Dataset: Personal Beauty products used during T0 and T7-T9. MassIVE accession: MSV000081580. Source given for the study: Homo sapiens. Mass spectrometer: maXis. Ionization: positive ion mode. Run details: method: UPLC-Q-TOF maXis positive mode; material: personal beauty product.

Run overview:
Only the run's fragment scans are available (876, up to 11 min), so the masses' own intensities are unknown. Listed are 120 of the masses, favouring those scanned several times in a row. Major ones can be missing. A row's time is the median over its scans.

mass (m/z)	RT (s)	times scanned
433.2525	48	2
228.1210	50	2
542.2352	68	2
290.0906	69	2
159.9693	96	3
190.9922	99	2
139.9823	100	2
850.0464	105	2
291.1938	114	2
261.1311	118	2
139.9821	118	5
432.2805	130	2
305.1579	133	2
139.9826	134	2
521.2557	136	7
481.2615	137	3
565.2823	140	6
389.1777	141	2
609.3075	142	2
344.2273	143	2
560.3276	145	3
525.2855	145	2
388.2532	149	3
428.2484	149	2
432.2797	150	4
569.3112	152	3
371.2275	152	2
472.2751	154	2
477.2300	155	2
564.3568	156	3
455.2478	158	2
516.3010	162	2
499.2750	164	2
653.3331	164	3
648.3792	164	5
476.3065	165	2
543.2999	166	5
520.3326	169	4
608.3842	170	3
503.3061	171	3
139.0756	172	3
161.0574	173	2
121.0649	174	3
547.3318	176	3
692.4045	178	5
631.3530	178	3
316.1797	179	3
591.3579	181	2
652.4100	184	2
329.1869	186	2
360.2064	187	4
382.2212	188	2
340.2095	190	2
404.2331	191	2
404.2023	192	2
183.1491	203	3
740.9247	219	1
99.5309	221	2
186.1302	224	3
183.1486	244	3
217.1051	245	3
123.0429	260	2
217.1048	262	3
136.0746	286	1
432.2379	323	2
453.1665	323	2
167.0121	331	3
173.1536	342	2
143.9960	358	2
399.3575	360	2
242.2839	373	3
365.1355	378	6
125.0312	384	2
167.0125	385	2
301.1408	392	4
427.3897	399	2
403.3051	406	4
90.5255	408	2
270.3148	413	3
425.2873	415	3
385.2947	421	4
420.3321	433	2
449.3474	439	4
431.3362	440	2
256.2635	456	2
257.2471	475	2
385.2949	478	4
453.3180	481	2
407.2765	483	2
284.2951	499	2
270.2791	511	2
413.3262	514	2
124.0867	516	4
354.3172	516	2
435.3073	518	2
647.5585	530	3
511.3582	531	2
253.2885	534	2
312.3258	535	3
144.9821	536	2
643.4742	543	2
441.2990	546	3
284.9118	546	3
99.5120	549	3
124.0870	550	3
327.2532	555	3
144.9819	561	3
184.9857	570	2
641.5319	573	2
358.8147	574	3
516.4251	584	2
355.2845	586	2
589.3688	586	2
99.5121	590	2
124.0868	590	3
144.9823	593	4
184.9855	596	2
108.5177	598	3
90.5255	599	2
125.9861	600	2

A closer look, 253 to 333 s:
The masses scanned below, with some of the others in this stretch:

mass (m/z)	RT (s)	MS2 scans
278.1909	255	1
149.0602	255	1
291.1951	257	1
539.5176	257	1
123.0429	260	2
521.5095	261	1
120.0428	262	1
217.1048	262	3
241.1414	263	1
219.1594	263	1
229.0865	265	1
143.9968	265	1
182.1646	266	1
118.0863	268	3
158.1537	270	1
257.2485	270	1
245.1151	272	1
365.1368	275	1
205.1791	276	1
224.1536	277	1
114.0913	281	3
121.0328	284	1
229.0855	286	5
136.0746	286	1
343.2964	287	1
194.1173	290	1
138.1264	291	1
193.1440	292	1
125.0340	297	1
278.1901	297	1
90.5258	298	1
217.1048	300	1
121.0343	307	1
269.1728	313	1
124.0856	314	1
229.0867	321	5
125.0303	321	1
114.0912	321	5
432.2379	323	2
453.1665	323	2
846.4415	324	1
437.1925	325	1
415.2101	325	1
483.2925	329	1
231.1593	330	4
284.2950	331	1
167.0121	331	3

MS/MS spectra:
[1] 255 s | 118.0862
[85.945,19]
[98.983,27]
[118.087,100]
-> Best ion formula, uncertain: C5H12NO2+. This scan alone may not settle the call.

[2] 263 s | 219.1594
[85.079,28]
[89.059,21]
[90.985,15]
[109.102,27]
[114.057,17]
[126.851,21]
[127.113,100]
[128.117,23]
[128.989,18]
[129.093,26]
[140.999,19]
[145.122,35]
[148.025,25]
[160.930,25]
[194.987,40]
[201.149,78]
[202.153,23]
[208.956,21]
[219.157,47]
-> Tentatively the lipid MG 8:0 (C11H22O4, [M+H]+).

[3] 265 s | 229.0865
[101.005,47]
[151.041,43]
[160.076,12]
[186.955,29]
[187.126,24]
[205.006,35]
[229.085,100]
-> The ion is C14H13O3+. This scan alone may not settle the call.

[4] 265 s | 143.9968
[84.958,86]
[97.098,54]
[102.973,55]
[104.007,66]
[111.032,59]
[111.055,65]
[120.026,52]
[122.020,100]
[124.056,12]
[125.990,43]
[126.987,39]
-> Reads as inorganic or metal-containing ion. This scan alone may not settle the call. (p = 0.63)

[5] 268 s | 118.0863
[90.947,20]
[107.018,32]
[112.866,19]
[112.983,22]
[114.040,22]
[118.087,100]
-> Best ion formula, uncertain: C5H12NO2+.

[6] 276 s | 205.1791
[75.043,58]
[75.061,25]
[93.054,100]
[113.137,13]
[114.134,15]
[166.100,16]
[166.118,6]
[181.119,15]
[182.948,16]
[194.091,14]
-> C11H25O3+; most likely C11H24O3 as [M+H]+. No structure assigned. This scan alone may not settle the call. (p = 0.74).
Peaks: 75.043 = C3H7O2+ | 93.054 = C3H9O3+

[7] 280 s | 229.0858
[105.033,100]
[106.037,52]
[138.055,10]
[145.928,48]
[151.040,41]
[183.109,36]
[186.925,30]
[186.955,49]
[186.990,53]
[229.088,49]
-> C14H13O3+; most likely C14H12O3 as [M+H]+. No structure assigned.

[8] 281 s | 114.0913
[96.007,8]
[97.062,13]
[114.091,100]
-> The ion is C6H12NO+. This scan alone may not settle the call.

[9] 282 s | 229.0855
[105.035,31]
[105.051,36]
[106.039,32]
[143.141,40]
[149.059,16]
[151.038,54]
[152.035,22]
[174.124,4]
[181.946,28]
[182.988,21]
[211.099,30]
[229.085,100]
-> Tentatively oxybenzone, COc1ccc(C(=O)c2ccccc2)c(O)c1 (C14H12O3, [M+H]+).

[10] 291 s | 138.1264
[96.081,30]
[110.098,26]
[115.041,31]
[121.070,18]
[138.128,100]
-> Best ion formula, uncertain: C9H16N+. This scan alone may not settle the call. (p = 0.88).
Peaks: 96.081 = C6H10N+ (loss of C3H6) | 110.098 = C7H12N+ (loss of C2H4) | 138.128 = C9H16N+ precursor

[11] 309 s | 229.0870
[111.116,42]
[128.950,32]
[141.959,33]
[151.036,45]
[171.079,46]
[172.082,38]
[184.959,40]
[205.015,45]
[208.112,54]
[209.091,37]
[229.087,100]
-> The ion is C14H13O3+. This scan alone may not settle the call. Much of the strong signal is not assigned to this ion.

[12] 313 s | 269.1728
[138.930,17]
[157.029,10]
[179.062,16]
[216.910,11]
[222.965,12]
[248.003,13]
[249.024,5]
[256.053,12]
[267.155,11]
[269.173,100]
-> The ion is C13H26NaO4+. Another ion of the same compound would help confirm this.

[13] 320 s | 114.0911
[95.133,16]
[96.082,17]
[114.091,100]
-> C6H12NO+; most likely C6H11NO as [M+H]+. No structure assigned. This scan alone may not settle the call. (p = 0.70).
Peaks: 96.082 = C6H10N+ (loss of H2O) | 114.091 = C6H12NO+ precursor

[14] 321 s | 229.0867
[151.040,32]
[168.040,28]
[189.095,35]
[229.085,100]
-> Best ion formula, uncertain: C14H13O3+. This scan alone may not settle the call.

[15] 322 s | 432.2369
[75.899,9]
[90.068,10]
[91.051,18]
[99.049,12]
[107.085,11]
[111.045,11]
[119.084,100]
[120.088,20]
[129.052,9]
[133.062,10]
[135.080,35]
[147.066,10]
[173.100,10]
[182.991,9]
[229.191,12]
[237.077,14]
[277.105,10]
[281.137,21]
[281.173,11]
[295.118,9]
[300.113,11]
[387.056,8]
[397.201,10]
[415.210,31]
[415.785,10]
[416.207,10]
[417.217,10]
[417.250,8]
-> Best ion formula, uncertain: C24H34NO6+. (p = 0.84).
Peaks: 107.085 = C8H11+ | 111.045 = C6H7O2+ | 119.084 = C9H11+ | 135.080 = C9H11O+ | 147.066 = C6H11O4+ | 237.077 = C12H13O5+ | 277.105 = C15H17O5+ | 281.137 = C15H21O5+ | 281.173 = C16H25O4+ | 295.118 = C15H19O6+ | 397.201 = C24H29O5+ (loss of H2O + NH3) | 415.210 = C24H31O6+ (loss of NH3) | 416.207 = C23H30NO6+ (loss of CH4)

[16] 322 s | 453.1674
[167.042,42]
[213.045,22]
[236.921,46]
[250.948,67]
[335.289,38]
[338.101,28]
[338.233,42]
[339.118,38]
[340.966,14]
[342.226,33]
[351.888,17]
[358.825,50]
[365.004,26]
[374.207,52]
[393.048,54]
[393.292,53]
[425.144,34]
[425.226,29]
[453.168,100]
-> Best ion formula, uncertain: C24H30KO6+. Another ion of the same compound would help confirm this. Much of the strong signal is not assigned to this ion.

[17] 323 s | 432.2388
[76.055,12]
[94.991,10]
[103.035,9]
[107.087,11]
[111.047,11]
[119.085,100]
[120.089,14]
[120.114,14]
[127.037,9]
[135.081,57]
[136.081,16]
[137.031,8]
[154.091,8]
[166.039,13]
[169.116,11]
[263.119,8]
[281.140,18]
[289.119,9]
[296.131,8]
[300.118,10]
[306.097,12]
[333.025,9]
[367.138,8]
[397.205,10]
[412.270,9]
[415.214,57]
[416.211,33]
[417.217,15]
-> Best ion formula, uncertain: C24H34NO6+. (p = 0.82).
Peaks: 107.087 = C8H11+ | 119.085 = C9H11+ | 135.081 = C9H11O+ | 306.097 = C15H16NO6+ | 415.214 = C24H31O6+ (loss of NH3)

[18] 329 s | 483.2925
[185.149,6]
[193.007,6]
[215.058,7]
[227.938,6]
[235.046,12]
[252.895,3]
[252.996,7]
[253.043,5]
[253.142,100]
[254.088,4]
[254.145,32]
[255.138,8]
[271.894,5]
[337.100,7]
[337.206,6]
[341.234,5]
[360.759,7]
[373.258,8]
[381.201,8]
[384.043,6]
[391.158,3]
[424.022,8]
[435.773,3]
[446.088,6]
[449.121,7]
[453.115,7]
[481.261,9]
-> [2M+Na]+ of C12H22O4; a weak lead is Diisopropyl adipate, CC(C)OC(=O)CCCCC(=O)OC(C)C or something close to it. (p = 0.52). Likely class: Fatty Acyls. Another ion of the same compound would help confirm this.
Peaks: 235.046 = C8H11O8+ | 255.138 = C17H19O2+ | 341.234 = C19H33O5+

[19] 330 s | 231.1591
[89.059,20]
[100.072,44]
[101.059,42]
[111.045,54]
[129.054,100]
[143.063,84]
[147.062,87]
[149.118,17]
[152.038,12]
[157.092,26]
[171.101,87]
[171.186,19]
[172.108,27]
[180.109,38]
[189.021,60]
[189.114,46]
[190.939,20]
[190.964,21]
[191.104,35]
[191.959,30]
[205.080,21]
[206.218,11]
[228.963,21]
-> Elutes with scan 18, and together they fit one molecule, C12H22O4, as [2M+Na]+ there and [M+H]+ here. [M+H]+ of C12H22O4; a weak lead is Diisopropyl adipate, CC(C)OC(=O)CCCCC(=O)OC(C)C or something close to it. Much of the strong signal is not assigned to this ion.

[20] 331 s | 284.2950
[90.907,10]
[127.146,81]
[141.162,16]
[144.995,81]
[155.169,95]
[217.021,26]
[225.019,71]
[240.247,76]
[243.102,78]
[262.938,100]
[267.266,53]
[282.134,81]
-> Best ion formula, uncertain: C18H38NO+. Much of the strong signal is not assigned to this ion.

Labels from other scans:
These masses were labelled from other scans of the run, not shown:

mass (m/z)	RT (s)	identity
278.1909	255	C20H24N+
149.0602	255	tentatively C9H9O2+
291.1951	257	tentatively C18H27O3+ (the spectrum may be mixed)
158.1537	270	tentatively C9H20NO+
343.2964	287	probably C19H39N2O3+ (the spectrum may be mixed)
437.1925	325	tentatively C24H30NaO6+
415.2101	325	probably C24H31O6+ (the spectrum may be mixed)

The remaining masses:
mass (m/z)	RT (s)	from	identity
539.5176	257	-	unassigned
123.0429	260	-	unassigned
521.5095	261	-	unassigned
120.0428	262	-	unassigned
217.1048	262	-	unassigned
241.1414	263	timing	probably [M+Na]+ of the molecule that gives 219.1594 (tentatively MG 8:0)
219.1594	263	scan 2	tentatively MG 8:0, C11H22O4 [M+H]+
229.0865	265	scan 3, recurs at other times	probably C14H13O3+ (perhaps background, or a peak's tail)
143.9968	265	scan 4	probably an inorganic or metal-containing ion
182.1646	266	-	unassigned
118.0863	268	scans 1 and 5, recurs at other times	tentatively C5H12NO2+ (perhaps background, or a peak's tail)
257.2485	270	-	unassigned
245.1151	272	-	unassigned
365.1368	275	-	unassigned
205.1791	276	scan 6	probably C11H24O3 [M+H]+
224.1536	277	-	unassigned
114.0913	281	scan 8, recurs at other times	probably C6H12NO+ (perhaps background, or a peak's tail)
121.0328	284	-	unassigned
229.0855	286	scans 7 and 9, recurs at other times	tentatively oxybenzone, C14H12O3 [M+H]+ (perhaps background, or a peak's tail)
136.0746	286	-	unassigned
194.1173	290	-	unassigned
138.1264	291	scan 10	tentatively C9H16N+
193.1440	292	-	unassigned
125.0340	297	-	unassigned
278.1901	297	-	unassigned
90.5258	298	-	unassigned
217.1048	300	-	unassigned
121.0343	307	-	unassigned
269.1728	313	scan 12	probably C13H26NaO4+
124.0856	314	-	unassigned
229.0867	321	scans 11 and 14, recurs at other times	probably C14H13O3+ (the spectrum may be mixed) (perhaps background, or a peak's tail)
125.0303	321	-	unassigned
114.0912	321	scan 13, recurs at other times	probably C6H11NO [M+H]+ (perhaps background, or a peak's tail)
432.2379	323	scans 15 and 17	tentatively C24H34NO6+
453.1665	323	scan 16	tentatively C24H30KO6+ (the spectrum may be mixed)
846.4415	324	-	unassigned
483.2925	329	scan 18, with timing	probably [2M+Na]+ of the molecule that gives 231.1593 (tentatively Diisopropyl adipate or an isomer), usually a lab contaminant
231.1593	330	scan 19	tentatively Diisopropyl adipate or an isomer, C12H22O4 [M+H]+ (the spectrum may be mixed), usually a lab contaminant
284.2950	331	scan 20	tentatively C18H38NO+ (the spectrum may be mixed)
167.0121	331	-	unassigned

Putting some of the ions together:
- At 263 s, 2 masses probably come from one molecule, tentatively MG 8:0 (C11H22O4): 219.1594 [M+H]+ and 241.1414 [M+Na]+.
- At 330 s, 2 masses probably come from one molecule, tentatively Diisopropyl adipate or an isomer (C12H22O4), usually a lab contaminant: 231.1593 [M+H]+ and 483.2925 [2M+Na]+.